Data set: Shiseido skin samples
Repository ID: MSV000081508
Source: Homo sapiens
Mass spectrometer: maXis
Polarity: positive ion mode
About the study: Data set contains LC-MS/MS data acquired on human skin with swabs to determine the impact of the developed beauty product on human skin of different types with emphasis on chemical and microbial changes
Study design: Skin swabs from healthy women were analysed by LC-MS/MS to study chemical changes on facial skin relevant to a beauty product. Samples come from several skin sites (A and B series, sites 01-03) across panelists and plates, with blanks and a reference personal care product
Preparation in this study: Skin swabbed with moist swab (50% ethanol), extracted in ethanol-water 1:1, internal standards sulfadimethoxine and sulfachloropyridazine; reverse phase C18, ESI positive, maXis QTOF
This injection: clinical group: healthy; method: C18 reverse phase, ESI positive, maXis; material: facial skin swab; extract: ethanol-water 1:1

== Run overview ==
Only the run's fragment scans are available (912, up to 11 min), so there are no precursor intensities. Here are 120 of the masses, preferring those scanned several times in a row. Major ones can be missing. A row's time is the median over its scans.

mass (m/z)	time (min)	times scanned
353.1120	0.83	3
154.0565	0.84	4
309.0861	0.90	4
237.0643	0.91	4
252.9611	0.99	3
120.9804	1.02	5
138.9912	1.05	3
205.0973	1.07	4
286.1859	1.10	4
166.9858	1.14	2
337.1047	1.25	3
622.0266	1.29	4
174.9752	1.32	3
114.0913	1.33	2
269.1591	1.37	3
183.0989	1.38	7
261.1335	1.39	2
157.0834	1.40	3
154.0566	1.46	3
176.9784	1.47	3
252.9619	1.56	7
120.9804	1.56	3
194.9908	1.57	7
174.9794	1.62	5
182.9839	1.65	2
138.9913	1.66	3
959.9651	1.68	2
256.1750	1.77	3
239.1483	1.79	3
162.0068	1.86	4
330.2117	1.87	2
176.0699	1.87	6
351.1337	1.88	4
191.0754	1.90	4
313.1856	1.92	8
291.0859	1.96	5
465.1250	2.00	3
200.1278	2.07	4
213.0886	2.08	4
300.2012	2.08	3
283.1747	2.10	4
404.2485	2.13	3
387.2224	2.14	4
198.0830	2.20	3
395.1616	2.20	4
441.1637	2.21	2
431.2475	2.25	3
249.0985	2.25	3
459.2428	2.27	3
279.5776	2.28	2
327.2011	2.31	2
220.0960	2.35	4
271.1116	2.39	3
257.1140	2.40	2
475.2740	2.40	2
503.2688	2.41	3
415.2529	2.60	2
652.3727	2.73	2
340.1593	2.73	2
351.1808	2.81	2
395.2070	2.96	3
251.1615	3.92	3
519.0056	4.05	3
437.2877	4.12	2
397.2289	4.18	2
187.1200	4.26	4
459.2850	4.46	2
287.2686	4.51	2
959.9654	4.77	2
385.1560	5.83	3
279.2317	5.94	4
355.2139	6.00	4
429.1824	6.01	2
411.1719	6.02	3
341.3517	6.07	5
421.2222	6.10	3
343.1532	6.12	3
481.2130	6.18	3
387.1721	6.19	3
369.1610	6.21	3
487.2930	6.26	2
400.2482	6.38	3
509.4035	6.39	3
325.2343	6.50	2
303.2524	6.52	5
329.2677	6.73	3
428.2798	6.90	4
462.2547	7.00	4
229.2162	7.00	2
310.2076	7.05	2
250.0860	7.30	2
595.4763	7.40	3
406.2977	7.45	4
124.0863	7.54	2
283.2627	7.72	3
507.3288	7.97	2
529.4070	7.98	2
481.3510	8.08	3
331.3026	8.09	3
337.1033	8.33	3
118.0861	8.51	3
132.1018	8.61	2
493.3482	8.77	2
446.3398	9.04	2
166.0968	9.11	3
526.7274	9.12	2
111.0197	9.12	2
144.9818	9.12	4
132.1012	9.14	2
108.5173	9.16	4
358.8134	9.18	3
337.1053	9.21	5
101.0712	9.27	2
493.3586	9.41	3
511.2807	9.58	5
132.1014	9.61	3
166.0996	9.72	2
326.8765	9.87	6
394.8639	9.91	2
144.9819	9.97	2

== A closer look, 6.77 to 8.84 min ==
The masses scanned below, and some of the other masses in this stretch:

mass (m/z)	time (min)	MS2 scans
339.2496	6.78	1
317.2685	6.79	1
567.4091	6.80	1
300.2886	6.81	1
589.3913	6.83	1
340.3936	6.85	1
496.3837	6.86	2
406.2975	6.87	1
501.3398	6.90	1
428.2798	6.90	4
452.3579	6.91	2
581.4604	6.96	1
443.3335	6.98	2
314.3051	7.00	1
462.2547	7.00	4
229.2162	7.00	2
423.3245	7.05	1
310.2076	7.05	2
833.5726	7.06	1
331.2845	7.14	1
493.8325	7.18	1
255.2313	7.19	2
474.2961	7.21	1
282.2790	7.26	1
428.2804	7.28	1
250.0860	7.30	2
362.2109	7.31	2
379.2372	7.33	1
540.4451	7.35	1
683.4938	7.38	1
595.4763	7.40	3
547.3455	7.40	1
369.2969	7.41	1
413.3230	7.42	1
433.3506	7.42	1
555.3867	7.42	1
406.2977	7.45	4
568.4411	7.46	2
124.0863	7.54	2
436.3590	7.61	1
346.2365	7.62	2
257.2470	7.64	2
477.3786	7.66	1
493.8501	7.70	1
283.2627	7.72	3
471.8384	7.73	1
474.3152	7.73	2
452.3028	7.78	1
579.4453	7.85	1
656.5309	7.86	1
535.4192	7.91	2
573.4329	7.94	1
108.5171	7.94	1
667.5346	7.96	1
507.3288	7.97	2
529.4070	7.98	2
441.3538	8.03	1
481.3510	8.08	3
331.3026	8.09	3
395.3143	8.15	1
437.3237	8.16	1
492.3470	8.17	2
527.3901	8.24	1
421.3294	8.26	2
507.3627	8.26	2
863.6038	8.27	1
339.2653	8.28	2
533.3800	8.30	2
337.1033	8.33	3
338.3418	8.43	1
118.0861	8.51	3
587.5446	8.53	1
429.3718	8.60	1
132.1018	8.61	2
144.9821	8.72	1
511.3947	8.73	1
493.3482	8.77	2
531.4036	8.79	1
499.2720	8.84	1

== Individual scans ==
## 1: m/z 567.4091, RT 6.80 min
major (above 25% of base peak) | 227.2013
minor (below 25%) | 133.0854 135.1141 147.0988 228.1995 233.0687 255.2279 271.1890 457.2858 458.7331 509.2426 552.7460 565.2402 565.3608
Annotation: Tentatively CCCCCCCCCCCC(=O)OCCOCCOCCOCCOCCOCCOCCOCCOC or a related isomer (C29H58O10, [M+H]+). This scan alone may not settle the call.
Assigned peaks: 133.0854 = C6H13O3+; 227.2013 = C14H27O2+; 271.1890 = C15H27O4+

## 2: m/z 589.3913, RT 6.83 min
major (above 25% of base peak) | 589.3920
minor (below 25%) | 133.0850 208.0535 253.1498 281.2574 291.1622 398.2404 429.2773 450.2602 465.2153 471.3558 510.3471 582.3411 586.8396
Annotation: Elutes with scan 1, and the two masses fit one molecule, C29H58O10, as [M+H]+ there and [M+Na]+ here. That would make the ion C29H58NaO10+.

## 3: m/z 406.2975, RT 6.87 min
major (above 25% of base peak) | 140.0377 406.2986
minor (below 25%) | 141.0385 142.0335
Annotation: Tentatively 2-[methyl(octadecanoyl)amino]ethanesulfonic acid, CCCCCCCCCCCCCCCCCC(=O)N(C)CCS(=O)(=O)O or a related isomer (C21H43NO4S, [M+H]+). Likely class: Fatty Acyls.
Assigned peaks: 140.0377 = C3H10NO3S+; 406.2986 = precursor

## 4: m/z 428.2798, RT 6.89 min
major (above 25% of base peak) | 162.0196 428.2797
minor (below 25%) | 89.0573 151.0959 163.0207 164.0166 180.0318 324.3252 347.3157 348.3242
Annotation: Comes out with scan 3, and together they fit one molecule, C21H43NO4S, as [M+H]+ there and [M+Na]+ here. So this ion is probably C21H43NNaO4S+.
Structure candidates for C21H43NO4S [M+Na]+, most likely first: 51% 2-[methyl(octadecanoyl)amino]ethanesulfonic acid, CCCCCCCCCCCCCCCCCC(=O)N(C)CCS(=O)(=O)O; 49% something else
Assigned peaks: 151.0959 = C6H15O4+; 324.3252 = C21H42NO+; 347.3157 = C20H43O4+ (loss of CNNaS); 428.2797 = precursor

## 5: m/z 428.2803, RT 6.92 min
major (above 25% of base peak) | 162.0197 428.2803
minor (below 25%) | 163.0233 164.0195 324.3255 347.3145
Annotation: Appears at about the same time as scan 3, and together they fit one molecule, C21H43NO4S, as [M+H]+ there and [M+Na]+ here. Tentatively 2-[methyl(octadecanoyl)amino]ethanesulfonic acid, CCCCCCCCCCCCCCCCCC(=O)N(C)CCS(=O)(=O)O or a related isomer (C21H43NO4S, [M+Na]+).
Assigned peaks: 324.3255 = C21H42NO+; 428.2803 = precursor

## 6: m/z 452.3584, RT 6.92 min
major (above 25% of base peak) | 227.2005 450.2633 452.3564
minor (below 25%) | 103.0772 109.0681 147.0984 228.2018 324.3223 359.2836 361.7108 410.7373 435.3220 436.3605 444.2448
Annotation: The ion is C23H50NO7+. This scan alone may not settle the call.

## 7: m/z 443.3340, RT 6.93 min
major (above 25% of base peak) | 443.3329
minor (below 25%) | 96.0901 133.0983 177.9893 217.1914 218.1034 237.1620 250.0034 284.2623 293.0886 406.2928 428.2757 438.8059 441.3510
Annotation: The ion is C23H48NaO6+. Another ion of the same compound would help confirm this.

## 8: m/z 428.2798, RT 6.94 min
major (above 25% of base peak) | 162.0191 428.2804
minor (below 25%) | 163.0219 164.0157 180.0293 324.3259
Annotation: Appears at about the same time as scan 3, and together they fit one molecule, C21H43NO4S, as [M+H]+ there and [M+Na]+ here. The ion is then C21H43NNaO4S+.

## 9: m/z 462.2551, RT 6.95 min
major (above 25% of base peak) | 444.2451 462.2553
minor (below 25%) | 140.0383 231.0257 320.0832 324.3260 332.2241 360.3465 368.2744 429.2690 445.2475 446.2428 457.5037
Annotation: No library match. Candidate ion formulas, none certain: C22H42NO5P2+, score 0.08. Precursor loses H2O to 444.2451.

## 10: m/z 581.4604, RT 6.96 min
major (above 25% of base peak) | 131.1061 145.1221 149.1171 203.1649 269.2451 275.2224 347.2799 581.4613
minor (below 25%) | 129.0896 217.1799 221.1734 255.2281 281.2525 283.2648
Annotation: Likely formula C31H64O9 ([M+H]+, ion C31H65O9+).
Structure candidates for C31H64O9 [M+H]+, most likely first: 15% OCCCCOCCCCOCCCCOCCCCOCCCCOCCCCOCCCCOCCCO (in silico); 85% something else
Assigned peaks: 129.0896 = C7H13O2+; 131.1061 = C7H15O2+; 145.1221 = C8H17O2+; 149.1171 = C7H17O3+; 203.1649 = C11H23O3+; 217.1799 = C12H25O3+; 221.1734 = C11H25O4+; 269.2451 = C17H33O2+; 275.2224 = C15H31O4+; 283.2648 = C18H35O2+; 347.2799 = C19H39O5+; 581.4613 = precursor

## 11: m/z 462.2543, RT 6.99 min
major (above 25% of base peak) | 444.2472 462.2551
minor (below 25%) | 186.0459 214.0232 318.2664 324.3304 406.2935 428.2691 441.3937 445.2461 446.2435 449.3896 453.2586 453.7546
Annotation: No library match. Formula: undetermined. Precursor loses H2O to 444.2472.

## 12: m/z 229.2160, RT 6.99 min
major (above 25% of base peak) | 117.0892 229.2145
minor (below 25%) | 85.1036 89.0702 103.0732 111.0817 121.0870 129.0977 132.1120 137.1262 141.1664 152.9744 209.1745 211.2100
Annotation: Tentative composition C14H29O2+.

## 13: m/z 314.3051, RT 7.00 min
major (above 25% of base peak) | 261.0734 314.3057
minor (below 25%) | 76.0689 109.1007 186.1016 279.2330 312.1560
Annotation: Tentative composition C19H40NO2+. This scan alone may not settle the call.

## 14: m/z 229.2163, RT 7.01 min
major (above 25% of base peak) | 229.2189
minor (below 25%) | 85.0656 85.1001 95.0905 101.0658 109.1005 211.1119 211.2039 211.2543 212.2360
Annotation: The ion is C14H29O2+.
Structure candidates for C14H28O2 [M+H]+, most likely first: 12% 3,5-Dimethyldodecanoic acid, CCCCCCCC(C)CC(C)CC(=O)O; 6% 1-hydroxytetradecan-2-one, CCCCCCCCCCCCC(=O)CO; 5% 2,5-dimethyl-dodecanoic acid, CCCCCCCC(C)CCC(C)C(=O)O; 77% something else
Assigned peaks: 85.0656 = C5H9O+; 85.1001 = C6H13+; 109.1005 = C8H13+; 211.2039 = C14H27O+ (loss of H2O); 229.2189 = precursor

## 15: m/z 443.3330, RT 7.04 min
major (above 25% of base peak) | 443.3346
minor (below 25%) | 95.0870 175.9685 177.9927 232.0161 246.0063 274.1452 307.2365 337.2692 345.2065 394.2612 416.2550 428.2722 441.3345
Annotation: The ion is C23H48NaO6+. Another ion of the same compound would help confirm this.

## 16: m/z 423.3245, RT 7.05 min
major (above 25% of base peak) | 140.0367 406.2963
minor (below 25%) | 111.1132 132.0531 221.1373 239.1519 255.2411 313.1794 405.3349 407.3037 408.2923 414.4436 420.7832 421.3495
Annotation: Tentative composition C21H47N2O4S+. Another ion of the same compound would help confirm this.
Assigned peaks: 140.0367 = C3H10NO3S+; 255.2411 = C15H31N2O+; 406.2963 = C21H44NO4S+ (loss of NH3)

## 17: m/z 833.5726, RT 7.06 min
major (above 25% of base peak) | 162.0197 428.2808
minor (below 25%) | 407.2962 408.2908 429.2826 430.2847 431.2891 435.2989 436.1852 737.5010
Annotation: Tentative composition C42H86N2NaO8S2+. Another ion of the same compound would help confirm this.

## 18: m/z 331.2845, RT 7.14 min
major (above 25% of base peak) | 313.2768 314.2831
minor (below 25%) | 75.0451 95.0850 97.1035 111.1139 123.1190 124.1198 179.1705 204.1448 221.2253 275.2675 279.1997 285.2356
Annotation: Tentatively the lipid MG 16:0 (C19H38O4, [M+H]+).

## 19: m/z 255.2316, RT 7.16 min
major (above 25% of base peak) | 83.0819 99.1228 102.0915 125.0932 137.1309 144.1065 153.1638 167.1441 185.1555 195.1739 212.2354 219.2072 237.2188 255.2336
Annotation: Likely formula C16H30O2 ([M+H]+, ion C16H31O2+).

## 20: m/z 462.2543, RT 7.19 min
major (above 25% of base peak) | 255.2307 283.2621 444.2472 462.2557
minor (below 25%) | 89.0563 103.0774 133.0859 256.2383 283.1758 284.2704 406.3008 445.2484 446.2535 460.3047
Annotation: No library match. Formula: undetermined. Precursor loses H2O to 444.2472. Small ions: 103.0774 C5H11O2+.

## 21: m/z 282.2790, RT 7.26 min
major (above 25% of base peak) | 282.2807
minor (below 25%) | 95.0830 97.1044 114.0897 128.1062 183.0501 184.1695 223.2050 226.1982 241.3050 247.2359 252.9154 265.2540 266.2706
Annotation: Likely formula C18H35NO ([M+H]+, ion C18H36NO+).

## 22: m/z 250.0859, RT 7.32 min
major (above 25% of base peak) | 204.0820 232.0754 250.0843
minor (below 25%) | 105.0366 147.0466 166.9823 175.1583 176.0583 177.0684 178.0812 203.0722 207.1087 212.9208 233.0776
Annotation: Likely formula C16H11NO2 ([M+H]+, ion C16H12NO2+). This scan alone may not settle the call.
Assigned peaks: 177.0684 = C14H9+ (loss of C2H3NO2); 204.0820 = C15H10N+ (loss of CH2O2); 232.0754 = C16H10NO+ (loss of H2O); 250.0843 = precursor

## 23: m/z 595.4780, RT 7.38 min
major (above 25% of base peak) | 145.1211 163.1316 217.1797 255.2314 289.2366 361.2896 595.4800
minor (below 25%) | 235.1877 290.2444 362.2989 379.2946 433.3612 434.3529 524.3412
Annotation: Tentative composition C32H67O9+. This scan alone may not settle the call.
Structure candidates for C32H66O9 [M+H]+, most likely first: 13% OCCCCOCCCCOCCCCOCCCCOCCCCOCCCCOCCCCOCCCCO; 10% CCC(O)COC(CC)COC(CC)COC(CC)COC(CC)COC(CC)COC(CC)COC(CC)CO; 77% something else
Assigned peaks: 145.1211 = C8H17O2+; 163.1316 = C8H19O3+; 217.1797 = C12H25O3+; 255.2314 = C16H31O2+; 289.2366 = C16H33O4+; 595.4800 = precursor

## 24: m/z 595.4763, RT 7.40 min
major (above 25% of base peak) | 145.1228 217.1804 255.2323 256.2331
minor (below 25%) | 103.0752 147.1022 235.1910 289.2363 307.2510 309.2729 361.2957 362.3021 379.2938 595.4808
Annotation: Tentative composition C32H67O9+. This scan alone may not settle the call.
Structure candidates for C32H66O9 [M+H]+, most likely first: 13% OCCCCOCCCCOCCCCOCCCCOCCCCOCCCCOCCCCOCCCCO; 10% CCC(O)COC(CC)COC(CC)COC(CC)COC(CC)COC(CC)COC(CC)COC(CC)CO; 77% something else
Assigned peaks: 103.0752 = C5H11O2+; 145.1228 = C8H17O2+; 147.1022 = C7H15O3+; 217.1804 = C12H25O3+; 235.1910 = C12H27O4+; 255.2323 = C16H31O2+; 289.2363 = C16H33O4+; 307.2510 = C16H35O5+; 361.2957 = C20H41O5+; 595.4808 = precursor

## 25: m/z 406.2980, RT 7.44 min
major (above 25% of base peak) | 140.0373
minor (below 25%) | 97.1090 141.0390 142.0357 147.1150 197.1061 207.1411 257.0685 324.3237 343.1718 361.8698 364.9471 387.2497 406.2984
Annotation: Likely formula C21H43NO4S ([M+H]+, ion C21H44NO4S+). This scan alone may not settle the call.
Assigned peaks: 140.0373 = C3H10NO3S+; 406.2984 = precursor

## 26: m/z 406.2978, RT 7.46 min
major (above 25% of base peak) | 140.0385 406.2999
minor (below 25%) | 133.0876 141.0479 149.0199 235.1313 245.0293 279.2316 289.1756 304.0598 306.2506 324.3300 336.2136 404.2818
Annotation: Tentative composition C21H44NO4S+.
Structure candidates for C21H43NO4S [M+H]+, most likely first: 44% 2-[methyl(octadecanoyl)amino]ethanesulfonic acid, CCCCCCCCCCCCCCCCCC(=O)N(C)CCS(=O)(=O)O; 56% something else
Assigned peaks: 140.0385 = C3H10NO3S+; 279.2316 = C18H31O2+; 324.3300 = C21H42NO+ (loss of H2O3S); 406.2999 = precursor

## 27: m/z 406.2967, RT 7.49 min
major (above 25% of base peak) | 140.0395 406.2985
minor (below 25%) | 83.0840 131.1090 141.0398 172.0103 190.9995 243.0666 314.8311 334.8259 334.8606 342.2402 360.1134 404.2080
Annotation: Likely formula C21H43NO4S ([M+H]+, ion C21H44NO4S+). This scan alone may not settle the call.
Assigned peaks: 83.0840 = C6H11+; 140.0395 = C3H10NO3S+; 406.2985 = precursor

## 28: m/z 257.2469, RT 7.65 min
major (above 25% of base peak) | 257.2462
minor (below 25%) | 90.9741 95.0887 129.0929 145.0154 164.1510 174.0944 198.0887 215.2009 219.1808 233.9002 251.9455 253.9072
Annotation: The ion is C16H33O2+. This scan alone may not settle the call.

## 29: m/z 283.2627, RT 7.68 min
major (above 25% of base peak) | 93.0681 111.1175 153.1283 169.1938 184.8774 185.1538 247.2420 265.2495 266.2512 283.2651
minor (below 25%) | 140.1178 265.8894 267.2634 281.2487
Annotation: Tentative composition C18H35O2+.

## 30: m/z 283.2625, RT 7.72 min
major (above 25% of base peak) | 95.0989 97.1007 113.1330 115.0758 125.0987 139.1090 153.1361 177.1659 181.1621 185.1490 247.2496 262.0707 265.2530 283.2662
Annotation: The ion is C18H35O2+. Some main peaks are unassigned, so the spectrum may be mixed.

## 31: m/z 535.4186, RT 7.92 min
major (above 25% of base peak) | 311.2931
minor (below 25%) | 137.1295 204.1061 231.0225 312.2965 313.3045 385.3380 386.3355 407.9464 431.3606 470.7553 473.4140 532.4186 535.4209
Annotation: Likely formula C29H58O8 ([M+H]+, ion C29H59O8+). Likely class: Glycerolipids. This scan alone may not settle the call.
Structure candidates for C29H58O8 [M+H]+, most likely first: 12% CCCCCCCCCCCCCCCCCC(=O)OCCOCC(O)COCCOCCOCCO (in silico); 88% something else
Assigned peaks: 311.2931 = C20H39O2+; 535.4209 = precursor

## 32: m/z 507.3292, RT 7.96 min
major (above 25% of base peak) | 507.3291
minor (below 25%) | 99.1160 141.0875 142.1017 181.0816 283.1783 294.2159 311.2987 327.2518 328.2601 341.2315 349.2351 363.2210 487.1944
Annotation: Tentative composition C27H48NaO7+. This scan alone may not settle the call.
Assigned peaks: 99.1160 = C7H15+; 141.0875 = C6H14NaO2+; 181.0816 = C8H14NaO3+; 283.1783 = C12H27O7+; 507.3291 = precursor

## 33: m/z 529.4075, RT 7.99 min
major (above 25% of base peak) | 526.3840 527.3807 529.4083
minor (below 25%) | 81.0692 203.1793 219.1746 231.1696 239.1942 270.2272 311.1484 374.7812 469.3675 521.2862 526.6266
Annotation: The ion is C28H58NaO7+. Another ion of the same compound would help confirm this.

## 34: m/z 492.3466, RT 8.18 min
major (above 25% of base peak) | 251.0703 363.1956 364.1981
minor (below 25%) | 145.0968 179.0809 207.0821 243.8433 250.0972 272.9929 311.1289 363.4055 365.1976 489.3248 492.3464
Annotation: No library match. Candidate ion formulas, none certain: C25H51NO6P+, score 0.16.

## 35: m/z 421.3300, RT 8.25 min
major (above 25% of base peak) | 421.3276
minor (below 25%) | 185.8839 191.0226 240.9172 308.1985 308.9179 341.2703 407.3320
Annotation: Tentative composition C24H46NaO4+. Another ion of the same compound would help confirm this.

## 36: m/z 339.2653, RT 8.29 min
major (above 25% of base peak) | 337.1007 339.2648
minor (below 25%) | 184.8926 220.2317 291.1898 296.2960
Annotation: Tentative composition C22H36NaO+. Another ion of the same compound would help confirm this.

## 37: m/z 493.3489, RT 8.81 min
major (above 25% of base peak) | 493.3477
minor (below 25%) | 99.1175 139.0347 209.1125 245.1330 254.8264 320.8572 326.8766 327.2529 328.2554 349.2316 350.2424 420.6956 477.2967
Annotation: Tentative composition C27H50NaO6+.
Assigned peaks: 99.1175 = C7H15+; 209.1125 = C10H18NaO3+; 349.2316 = C19H34NaO4+; 493.3477 = precursor

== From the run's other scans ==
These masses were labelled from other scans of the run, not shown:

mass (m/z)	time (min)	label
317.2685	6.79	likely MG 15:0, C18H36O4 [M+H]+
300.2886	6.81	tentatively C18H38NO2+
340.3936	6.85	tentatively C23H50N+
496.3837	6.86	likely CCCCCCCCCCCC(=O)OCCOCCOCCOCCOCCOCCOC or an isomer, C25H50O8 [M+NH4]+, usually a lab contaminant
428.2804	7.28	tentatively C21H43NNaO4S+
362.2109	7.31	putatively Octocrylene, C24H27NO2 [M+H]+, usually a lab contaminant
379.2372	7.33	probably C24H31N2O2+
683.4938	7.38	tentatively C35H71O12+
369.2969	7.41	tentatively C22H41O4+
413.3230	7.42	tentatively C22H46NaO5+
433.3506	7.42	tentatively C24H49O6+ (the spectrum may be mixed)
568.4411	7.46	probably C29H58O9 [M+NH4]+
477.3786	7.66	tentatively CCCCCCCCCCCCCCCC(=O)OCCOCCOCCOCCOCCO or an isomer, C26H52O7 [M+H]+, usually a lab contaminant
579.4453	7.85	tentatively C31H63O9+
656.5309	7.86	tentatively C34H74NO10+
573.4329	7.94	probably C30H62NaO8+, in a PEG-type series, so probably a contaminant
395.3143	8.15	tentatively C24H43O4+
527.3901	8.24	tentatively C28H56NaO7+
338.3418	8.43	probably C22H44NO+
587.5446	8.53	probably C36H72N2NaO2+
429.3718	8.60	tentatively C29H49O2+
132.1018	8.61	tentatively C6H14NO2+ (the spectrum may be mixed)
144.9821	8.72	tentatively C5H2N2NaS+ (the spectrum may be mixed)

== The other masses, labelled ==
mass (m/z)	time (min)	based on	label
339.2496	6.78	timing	probably [M+Na]+ of the molecule that gives 317.2685 (likely MG 15:0)
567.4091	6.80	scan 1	tentatively CCCCCCCCCCCC(=O)OCCOCCOCCOCCOCCOCCOCCOCCOC or an isomer, C29H58O10 [M+H]+, usually a lab contaminant
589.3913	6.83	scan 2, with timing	probably [M+Na]+ of the molecule that gives 567.4091 (tentatively CCCCCCCCCCCC(=O)OCCOCCOCCOCCOCCOCCOCCOCCOC or an isomer), usually a lab contaminant
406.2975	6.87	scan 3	tentatively 2-[methyl(octadecanoyl)amino]ethanesulfonic acid or an isomer, C21H43NO4S [M+H]+
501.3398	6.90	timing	probably [M+Na]+ of the molecule that gives 496.3837 (likely CCCCCCCCCCCC(=O)OCCOCCOCCOCCOCCOCCOC or an isomer), usually a lab contaminant
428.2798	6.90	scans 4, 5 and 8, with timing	probably [M+Na]+ of the molecule that gives 406.2975 (C21H43NO4S)
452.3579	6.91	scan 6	probably C23H50NO7+
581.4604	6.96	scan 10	probably C31H64O9 [M+H]+
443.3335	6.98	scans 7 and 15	probably C23H48NaO6+
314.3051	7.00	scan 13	tentatively C19H40NO2+
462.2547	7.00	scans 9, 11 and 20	unknown
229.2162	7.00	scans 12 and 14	tentatively C14H29O2+
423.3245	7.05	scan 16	tentatively C21H47N2O4S+
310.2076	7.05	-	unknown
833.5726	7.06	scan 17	tentatively C42H86N2NaO8S2+
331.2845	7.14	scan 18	tentatively MG 16:0, C19H38O4 [M+H]+
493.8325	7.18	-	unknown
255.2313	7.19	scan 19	probably C16H30O2 [M+H]+
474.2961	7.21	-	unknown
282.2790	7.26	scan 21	probably C18H35NO [M+H]+
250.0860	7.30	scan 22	probably C16H11NO2 [M+H]+
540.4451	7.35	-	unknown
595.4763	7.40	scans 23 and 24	tentatively C32H67O9+
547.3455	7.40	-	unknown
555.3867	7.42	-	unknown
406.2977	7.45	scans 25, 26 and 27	probably C21H43NO4S [M+H]+
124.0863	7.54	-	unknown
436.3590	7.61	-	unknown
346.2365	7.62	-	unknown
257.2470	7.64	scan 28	probably C16H33O2+
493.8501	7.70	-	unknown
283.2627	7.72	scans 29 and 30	tentatively C18H35O2+
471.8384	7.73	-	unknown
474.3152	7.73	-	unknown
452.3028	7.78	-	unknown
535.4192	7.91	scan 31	probably C29H58O8 [M+H]+
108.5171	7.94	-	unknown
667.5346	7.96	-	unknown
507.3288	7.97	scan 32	tentatively C27H48NaO7+
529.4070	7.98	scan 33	probably C28H58NaO7+, in a PEG-type series, so probably a contaminant
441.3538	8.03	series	probably a PEG-type polymer or detergent, one of a series 44.026 Da apart in neutral mass
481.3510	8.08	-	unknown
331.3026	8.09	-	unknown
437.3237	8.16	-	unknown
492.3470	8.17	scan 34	unknown
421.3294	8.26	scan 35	tentatively C24H46NaO4+
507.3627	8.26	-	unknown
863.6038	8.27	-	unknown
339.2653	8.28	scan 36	tentatively C22H36NaO+
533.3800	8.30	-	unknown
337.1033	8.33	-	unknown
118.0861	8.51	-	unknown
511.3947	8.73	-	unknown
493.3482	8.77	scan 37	tentatively C27H50NaO6+
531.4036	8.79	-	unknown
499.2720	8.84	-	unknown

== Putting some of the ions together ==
- At 6.79 min, 2 masses probably come from one molecule, likely MG 15:0 (C18H36O4): 317.2685 [M+H]+ and 339.2496 [M+Na]+.
- At 6.80 min, 2 masses probably come from one molecule, tentatively CCCCCCCCCCCC(=O)OCCOCCOCCOCCOCCOCCOCCOCCOC or an isomer (C29H58O10), usually a lab contaminant: 567.4091 [M+H]+ and 589.3913 [M+Na]+.
- At 6.86 min, 2 masses probably come from one molecule, likely CCCCCCCCCCCC(=O)OCCOCCOCCOCCOCCOCCOC or an isomer (C25H50O8), usually a lab contaminant: 496.3837 [M+NH4]+ and 501.3398 [M+Na]+.
- At 6.87 min, 2 masses probably come from one molecule, tentatively 2-[methyl(octadecanoyl)amino]ethanesulfonic acid or an isomer (C21H43NO4S): 406.2975 [M+H]+ and 428.2798 [M+Na]+.